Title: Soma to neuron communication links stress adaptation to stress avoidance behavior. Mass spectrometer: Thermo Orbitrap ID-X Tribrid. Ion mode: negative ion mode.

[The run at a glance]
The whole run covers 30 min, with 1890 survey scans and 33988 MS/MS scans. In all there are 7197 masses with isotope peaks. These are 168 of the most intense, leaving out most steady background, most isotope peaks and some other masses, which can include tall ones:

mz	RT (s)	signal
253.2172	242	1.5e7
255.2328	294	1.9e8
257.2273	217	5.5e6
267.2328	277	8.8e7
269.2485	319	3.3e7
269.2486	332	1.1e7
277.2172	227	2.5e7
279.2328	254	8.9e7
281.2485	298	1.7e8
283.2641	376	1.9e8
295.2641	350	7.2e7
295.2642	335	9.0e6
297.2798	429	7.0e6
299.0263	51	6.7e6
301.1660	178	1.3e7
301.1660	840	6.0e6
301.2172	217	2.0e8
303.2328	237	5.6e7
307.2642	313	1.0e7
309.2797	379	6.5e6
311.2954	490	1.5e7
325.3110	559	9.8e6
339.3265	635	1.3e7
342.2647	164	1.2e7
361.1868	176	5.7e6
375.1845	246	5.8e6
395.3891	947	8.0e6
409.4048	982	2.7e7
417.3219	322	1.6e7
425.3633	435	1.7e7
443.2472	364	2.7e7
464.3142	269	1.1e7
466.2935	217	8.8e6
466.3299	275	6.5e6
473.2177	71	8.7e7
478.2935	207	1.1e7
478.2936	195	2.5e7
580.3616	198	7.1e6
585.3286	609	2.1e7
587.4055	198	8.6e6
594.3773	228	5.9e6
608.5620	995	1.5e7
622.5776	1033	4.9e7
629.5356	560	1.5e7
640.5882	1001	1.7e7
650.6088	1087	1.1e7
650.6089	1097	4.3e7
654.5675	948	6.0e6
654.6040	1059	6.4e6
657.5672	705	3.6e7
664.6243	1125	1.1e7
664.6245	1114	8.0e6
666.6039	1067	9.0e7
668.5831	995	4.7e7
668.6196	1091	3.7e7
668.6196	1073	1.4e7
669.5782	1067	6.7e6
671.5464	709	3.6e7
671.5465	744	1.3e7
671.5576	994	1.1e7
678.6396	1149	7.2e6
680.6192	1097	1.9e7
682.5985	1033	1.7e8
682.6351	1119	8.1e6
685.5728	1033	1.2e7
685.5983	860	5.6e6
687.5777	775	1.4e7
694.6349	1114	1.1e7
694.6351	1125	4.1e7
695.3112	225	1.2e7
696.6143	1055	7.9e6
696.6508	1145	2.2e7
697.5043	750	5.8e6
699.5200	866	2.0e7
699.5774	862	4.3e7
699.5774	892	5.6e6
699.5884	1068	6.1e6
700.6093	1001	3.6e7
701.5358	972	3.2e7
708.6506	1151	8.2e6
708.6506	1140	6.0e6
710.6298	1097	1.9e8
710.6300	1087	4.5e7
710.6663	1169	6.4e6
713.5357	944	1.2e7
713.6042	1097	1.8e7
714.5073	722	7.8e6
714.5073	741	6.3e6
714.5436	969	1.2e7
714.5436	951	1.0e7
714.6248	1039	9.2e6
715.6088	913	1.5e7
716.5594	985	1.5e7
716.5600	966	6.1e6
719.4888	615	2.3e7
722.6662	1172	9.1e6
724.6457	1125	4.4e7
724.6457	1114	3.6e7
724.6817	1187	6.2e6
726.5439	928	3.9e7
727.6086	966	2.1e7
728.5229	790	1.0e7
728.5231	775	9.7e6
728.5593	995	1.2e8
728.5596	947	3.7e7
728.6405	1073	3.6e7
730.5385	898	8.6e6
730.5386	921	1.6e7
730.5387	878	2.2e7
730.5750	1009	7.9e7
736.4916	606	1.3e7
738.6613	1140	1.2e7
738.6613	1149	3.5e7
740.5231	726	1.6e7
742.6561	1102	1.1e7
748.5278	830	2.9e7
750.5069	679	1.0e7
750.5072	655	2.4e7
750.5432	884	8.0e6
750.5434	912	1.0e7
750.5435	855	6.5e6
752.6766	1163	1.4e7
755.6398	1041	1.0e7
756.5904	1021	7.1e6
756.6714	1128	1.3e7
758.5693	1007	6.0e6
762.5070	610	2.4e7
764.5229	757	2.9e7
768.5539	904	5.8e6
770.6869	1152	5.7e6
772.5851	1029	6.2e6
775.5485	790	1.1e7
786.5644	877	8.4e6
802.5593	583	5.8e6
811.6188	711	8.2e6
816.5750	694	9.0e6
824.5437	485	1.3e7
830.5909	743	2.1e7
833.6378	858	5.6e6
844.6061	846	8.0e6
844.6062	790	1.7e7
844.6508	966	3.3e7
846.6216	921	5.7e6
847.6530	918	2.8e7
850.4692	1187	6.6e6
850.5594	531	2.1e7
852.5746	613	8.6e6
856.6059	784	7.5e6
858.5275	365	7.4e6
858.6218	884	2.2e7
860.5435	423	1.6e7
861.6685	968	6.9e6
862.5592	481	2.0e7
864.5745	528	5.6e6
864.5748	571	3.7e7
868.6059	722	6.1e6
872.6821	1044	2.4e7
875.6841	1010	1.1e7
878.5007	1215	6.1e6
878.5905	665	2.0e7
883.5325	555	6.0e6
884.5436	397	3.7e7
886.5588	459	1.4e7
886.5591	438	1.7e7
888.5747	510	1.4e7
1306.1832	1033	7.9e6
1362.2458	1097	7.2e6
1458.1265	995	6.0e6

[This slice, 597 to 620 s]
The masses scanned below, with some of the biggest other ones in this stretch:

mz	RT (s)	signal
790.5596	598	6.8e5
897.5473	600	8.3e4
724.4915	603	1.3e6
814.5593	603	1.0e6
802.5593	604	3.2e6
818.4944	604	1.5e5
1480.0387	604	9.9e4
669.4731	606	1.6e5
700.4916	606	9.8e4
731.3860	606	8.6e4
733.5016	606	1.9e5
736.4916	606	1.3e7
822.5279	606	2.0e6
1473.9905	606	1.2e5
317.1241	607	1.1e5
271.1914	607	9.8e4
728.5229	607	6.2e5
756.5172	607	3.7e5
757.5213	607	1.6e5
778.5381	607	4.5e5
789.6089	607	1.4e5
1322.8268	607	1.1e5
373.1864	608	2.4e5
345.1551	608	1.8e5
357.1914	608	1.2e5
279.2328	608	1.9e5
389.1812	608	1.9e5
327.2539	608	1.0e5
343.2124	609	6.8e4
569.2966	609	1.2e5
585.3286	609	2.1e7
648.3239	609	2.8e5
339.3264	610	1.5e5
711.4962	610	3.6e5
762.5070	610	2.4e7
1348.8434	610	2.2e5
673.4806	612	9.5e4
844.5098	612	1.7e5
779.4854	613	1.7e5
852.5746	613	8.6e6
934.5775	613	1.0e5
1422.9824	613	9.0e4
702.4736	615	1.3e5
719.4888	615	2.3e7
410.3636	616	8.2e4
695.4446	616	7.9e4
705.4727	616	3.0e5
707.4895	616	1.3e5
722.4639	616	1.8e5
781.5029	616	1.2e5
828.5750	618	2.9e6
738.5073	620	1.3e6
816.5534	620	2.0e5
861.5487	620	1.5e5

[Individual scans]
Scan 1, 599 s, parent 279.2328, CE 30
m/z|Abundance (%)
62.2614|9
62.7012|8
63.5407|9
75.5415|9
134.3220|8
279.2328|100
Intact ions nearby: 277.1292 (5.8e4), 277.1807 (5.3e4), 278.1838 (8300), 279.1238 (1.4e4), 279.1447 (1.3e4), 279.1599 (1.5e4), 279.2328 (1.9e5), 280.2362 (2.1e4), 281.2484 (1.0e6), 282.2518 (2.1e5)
Ion formula probably C18H31O2-. This ion alone may not settle the call.

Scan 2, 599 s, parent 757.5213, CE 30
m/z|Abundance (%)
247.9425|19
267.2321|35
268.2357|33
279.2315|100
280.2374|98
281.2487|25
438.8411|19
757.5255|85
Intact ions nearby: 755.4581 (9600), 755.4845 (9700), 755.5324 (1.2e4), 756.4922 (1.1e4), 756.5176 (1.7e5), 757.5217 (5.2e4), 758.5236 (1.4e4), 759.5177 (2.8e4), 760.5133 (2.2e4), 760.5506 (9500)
Ion formula probably C41H75NO9P-. What was isolated is the M+1 isotope of that ion.

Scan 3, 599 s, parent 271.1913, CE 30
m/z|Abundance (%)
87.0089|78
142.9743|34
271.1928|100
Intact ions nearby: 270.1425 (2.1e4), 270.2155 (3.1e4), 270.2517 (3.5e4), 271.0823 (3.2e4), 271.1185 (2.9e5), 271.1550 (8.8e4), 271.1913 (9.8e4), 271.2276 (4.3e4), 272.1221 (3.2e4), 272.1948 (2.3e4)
The ion is C15H27O4-. This scan alone may not settle the call. Estimated probability 0.98. The spectrum may be mixed.
Assigned peaks:
87.0089 = C3H3O3-
271.1928 = C15H27O4- (precursor)

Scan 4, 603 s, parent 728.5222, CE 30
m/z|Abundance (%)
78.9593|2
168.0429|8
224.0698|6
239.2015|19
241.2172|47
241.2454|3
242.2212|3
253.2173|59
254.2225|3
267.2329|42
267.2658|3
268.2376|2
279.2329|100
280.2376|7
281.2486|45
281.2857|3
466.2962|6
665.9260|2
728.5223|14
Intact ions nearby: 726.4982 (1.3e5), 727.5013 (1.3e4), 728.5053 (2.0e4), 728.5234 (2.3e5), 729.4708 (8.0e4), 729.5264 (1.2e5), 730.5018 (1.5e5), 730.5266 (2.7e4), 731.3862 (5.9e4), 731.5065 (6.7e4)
C40H75NO8P-; most likely C40H76NO8P as [M-H]-. No structure assigned. Estimated probability 0.99.
Assigned peaks:
168.0429 = C4H11NO4P-
224.0698 = C7H15NO5P-
239.2015 = C15H27O2-
241.2172 = C15H29O2-
253.2173 = C16H29O2-
267.2329 = C17H31O2-
279.2329 = C18H31O2-
281.2486 = C18H33O2-
728.5223 = C40H75NO8P- (precursor)

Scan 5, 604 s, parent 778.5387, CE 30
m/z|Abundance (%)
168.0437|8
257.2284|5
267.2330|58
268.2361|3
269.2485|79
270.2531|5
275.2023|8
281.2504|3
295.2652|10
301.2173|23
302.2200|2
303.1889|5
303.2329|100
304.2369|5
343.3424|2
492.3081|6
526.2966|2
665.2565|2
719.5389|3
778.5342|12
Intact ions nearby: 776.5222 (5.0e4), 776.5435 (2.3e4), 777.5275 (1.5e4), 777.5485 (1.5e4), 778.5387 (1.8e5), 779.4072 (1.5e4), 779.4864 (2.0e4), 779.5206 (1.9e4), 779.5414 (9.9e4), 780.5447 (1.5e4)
The ion is C44H77NO8P-. Estimated probability 0.99. Likely class: Glycerophospholipids.
Assigned peaks:
168.0437 = C4H11NO4P-
267.2330 = C17H31O2-
269.2485 = C17H33O2-
275.2023 = C18H27O2-
301.2173 = C20H29O2-
303.2329 = C20H31O2-
492.3081 = C24H47NO7P-
778.5342 = C44H77NO8P- (precursor)

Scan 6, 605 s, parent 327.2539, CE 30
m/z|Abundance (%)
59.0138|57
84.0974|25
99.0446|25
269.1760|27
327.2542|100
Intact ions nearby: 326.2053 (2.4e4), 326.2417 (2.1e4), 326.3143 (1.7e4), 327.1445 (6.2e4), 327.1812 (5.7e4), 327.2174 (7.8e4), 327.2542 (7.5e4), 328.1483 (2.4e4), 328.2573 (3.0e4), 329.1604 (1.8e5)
The ion is C19H35O4-. Estimated probability 0.97.
Assigned peaks:
59.0138 = C2H3O2-
99.0446 = C5H7O2-
269.1760 = C15H25O4- (loss of C4H10)
327.2542 = C19H35O4- (precursor)

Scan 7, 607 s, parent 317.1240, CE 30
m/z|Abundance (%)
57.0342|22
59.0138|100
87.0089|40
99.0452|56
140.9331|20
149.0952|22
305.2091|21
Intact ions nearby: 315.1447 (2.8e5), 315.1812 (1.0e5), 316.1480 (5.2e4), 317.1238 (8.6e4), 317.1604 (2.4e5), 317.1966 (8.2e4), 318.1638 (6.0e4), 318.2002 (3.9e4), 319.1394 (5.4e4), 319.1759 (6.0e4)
The ion is C14H21O8-. Estimated probability 0.95.
Assigned peaks:
57.0342 = C3H5O-
59.0138 = C2H3O2-
87.0089 = C3H3O3-
99.0452 = C5H7O2-

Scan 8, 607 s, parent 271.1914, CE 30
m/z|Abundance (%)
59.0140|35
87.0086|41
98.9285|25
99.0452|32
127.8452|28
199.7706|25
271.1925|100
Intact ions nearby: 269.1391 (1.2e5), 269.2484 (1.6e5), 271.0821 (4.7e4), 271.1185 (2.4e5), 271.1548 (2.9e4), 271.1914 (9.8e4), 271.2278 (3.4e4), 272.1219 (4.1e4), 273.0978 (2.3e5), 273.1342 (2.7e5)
Ion formula probably C15H27O4-. Estimated probability 0.65. The spectrum may be mixed.
Assigned peaks:
59.0140 = C2H3O2-
87.0086 = C3H3O3-
99.0452 = C5H7O2-
271.1925 = C15H27O4- (precursor)

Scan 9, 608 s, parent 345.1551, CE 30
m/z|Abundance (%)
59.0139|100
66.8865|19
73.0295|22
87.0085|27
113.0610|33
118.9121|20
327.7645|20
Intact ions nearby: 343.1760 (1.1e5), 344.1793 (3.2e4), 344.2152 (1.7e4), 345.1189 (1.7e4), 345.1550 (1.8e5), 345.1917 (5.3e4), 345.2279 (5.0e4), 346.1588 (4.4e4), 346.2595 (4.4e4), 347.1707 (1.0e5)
The ion is C16H25O8-. Estimated probability 0.97.
Assigned peaks:
59.0139 = C2H3O2-
73.0295 = C3H5O2-
87.0085 = C3H3O3-
113.0610 = C6H9O2-

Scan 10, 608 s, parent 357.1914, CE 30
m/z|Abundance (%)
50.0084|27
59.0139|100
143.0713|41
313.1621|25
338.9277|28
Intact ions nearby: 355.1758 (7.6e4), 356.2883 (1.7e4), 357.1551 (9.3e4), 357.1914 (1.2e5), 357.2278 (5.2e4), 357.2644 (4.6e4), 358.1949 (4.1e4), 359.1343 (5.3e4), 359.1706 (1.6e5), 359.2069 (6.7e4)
The ion is C18H29O7-. Estimated probability 0.93.
Assigned peaks:
59.0139 = C2H3O2-
143.0713 = C7H11O3-

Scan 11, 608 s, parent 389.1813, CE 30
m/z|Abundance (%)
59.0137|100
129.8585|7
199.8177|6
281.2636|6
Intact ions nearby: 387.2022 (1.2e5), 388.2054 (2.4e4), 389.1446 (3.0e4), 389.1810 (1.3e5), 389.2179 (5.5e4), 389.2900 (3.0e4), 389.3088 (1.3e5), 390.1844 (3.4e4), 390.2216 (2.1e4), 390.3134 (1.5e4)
Ion formula probably C18H29O9-. Estimated probability 0.90. The spectrum may be mixed.
Assigned peaks:
59.0137 = C2H3O2-

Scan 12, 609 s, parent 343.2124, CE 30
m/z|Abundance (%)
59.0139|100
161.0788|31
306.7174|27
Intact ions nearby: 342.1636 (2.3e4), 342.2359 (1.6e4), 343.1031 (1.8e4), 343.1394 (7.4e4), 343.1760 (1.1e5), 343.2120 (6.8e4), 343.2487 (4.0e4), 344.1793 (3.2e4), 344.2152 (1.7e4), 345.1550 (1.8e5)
Ion formula probably C18H31O6-. Estimated probability 0.85. The spectrum may be mixed.
Assigned peaks:
59.0139 = C2H3O2-

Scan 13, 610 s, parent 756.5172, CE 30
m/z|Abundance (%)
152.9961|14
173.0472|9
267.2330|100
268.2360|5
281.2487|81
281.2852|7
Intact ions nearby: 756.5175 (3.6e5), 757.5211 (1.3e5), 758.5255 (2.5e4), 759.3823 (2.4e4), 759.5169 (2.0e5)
Ion formula probably C41H75NO9P-. This scan alone may not settle the call. Estimated probability 0.71.
Assigned peaks:
152.9961 = C3H6O5P-
267.2330 = C17H31O2-
281.2487 = C18H33O2-
281.2852 = C19H37O-

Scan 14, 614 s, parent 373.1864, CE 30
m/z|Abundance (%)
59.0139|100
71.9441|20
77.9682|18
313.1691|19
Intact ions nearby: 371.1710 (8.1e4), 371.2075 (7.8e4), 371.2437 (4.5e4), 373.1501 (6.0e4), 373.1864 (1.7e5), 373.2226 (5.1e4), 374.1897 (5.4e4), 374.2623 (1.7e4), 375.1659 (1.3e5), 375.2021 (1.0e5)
The ion is C18H29O8-. Estimated probability 0.91.
Assigned peaks:
59.0139 = C2H3O2-

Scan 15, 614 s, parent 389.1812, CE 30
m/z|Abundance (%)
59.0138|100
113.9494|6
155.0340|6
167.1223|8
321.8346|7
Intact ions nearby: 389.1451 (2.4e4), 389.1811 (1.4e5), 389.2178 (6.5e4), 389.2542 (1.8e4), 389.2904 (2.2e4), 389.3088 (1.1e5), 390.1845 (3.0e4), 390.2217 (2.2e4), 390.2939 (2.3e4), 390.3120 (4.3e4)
Ion formula probably C18H29O9-. Estimated probability 0.74. The spectrum may be mixed.
Assigned peaks:
59.0138 = C2H3O2-
155.0340 = C7H7O4-

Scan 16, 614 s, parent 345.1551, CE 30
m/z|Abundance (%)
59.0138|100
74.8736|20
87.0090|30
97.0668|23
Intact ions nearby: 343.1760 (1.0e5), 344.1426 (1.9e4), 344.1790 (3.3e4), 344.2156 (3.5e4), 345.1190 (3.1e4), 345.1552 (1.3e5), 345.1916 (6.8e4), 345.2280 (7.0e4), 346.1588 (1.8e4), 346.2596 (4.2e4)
The ion is C16H25O8-. Estimated probability 0.97.
Assigned peaks:
59.0138 = C2H3O2-
87.0090 = C3H3O3-
97.0668 = C6H9O-

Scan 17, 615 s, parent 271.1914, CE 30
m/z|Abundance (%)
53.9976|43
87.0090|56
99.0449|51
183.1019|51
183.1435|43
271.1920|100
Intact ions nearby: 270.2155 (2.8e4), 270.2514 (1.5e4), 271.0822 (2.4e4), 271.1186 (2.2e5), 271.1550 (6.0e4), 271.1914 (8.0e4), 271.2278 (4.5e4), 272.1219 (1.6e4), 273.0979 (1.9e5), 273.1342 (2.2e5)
The ion is C15H27O4-. Estimated probability 0.94.
Assigned peaks:
87.0090 = C3H3O3-
99.0449 = C5H7O2-
183.1019 = C10H15O3- (loss of C5H12O)
271.1920 = C15H27O4- (precursor)

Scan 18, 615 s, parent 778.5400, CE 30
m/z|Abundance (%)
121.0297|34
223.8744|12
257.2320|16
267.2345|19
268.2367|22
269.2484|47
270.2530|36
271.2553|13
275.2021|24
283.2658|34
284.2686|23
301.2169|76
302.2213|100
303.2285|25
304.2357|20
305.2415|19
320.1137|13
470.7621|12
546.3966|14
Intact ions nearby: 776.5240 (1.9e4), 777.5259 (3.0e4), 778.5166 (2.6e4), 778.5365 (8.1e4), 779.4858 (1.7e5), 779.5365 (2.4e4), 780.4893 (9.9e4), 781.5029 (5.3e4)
The ion is C44H77NO8P-. This scan alone may not settle the call.

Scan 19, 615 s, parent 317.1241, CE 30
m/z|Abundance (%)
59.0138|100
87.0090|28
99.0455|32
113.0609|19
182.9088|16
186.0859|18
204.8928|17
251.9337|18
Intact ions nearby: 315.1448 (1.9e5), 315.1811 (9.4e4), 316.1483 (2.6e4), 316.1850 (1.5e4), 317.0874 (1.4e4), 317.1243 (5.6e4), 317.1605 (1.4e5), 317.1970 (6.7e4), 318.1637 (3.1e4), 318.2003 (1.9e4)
Ion formula probably C14H21O8-. Estimated probability 0.57. The spectrum may be mixed.
Assigned peaks:
59.0138 = C2H3O2-
87.0090 = C3H3O3-
99.0455 = C5H7O2-
113.0609 = C6H9O2-

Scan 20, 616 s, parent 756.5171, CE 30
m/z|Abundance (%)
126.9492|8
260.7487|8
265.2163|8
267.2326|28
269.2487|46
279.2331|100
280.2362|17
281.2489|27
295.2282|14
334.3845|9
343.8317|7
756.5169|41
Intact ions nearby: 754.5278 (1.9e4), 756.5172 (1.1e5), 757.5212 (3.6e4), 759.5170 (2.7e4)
Ion formula probably C41H75NO9P-. Estimated probability 0.72.
Assigned peaks:
265.2163 = C17H29O2-
267.2326 = C17H31O2-
269.2487 = C17H33O2-
279.2331 = C18H31O2-
281.2489 = C18H33O2-
295.2282 = C18H31O3-
756.5169 = C41H75NO9P- (precursor)

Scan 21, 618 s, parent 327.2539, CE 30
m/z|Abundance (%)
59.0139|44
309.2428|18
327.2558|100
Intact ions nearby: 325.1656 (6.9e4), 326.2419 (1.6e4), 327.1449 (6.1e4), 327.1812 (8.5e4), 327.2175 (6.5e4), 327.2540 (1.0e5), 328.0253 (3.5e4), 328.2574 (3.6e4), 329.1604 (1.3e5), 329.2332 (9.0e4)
The ion is C19H35O4-. Estimated probability 0.97.
Assigned peaks:
59.0139 = C2H3O2-
309.2428 = C19H33O3- (loss of H2O)
327.2558 = C19H35O4- (precursor)

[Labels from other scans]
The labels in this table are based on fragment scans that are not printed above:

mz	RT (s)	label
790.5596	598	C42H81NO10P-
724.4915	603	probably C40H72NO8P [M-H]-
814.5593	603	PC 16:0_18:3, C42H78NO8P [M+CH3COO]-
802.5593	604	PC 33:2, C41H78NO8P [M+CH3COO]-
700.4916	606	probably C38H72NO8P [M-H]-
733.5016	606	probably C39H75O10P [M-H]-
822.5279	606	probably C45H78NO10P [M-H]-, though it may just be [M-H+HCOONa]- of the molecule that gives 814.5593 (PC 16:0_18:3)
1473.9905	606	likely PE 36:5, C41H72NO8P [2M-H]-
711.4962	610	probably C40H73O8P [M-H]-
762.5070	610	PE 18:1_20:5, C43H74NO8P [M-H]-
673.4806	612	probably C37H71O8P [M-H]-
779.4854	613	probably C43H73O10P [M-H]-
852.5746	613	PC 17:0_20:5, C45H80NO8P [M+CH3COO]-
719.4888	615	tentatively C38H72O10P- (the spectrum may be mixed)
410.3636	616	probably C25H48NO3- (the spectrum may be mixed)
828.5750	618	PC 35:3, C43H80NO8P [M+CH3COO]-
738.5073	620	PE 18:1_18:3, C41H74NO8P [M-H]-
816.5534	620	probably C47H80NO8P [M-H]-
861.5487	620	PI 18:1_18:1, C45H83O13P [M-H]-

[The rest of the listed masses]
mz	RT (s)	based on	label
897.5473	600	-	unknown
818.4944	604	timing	probably [M-H+CH3COONa]- of the molecule that gives 1473.9905 (likely PE 36:5)
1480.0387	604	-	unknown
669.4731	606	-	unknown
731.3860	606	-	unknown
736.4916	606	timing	probably [M-H]- of the molecule that gives 1473.9905 (likely PE 36:5)
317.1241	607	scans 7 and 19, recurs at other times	C14H21O8- (perhaps background, or a peak's tail)
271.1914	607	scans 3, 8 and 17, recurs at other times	probably C15H27O4- (the spectrum may be mixed) (perhaps background, or a peak's tail)
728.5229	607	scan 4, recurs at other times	probably C40H76NO8P [M-H]- (perhaps background, or a peak's tail)
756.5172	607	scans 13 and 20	tentatively C41H75NO9P-
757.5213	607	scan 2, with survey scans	probably an isotope peak of 756.5172
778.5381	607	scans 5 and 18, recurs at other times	C44H77NO8P- (perhaps background, or a peak's tail)
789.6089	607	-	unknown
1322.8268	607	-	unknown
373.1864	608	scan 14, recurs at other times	C18H29O8- (perhaps background, or a peak's tail)
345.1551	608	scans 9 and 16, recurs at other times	C16H25O8- (perhaps background, or a peak's tail)
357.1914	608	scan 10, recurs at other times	C18H29O7- (perhaps background, or a peak's tail)
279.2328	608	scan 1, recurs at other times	tentatively C18H31O2- (perhaps background, or a peak's tail)
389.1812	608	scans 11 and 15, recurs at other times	tentatively C18H29O9- (the spectrum may be mixed) (perhaps background, or a peak's tail)
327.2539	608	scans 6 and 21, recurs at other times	C19H35O4- (perhaps background, or a peak's tail)
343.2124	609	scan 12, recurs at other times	tentatively C18H31O6- (the spectrum may be mixed) (perhaps background, or a peak's tail)
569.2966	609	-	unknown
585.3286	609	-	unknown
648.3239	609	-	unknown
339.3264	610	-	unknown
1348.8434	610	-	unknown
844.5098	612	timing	probably [M-H+CH3COONa]- of the molecule that gives 762.5070 (PE 18:1_20:5)
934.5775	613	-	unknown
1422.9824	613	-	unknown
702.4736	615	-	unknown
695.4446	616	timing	probably [M+Cl]- of the molecule that gives 719.4888 (tentatively C36H69O8P)
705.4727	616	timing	probably [M+HCOO]- of the molecule that gives 719.4888 (tentatively C36H69O8P)
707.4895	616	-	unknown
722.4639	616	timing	probably [M+NO3]- of the molecule that gives 719.4888 (tentatively C36H69O8P)
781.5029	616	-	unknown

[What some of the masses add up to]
- At 606 s, 3 masses probably come from one molecule, likely PE 36:5 (C41H72NO8P): 1473.9905 [2M-H]-, 736.4916 [M-H]- and 818.4944 [M-H+CH3COONa]-.
- At 610 s, 2 masses probably come from one molecule, PE 18:1_20:5 (C43H74NO8P): 762.5070 [M-H]- and 844.5098 [M-H+CH3COONa]-.
- At 615 s, 4 masses probably come from one molecule, C36H69O8P: 719.4888 [M+CH3COO]-, 705.4727 [M+HCOO]-, 695.4446 [M+Cl]- and 722.4639 [M+NO3]-.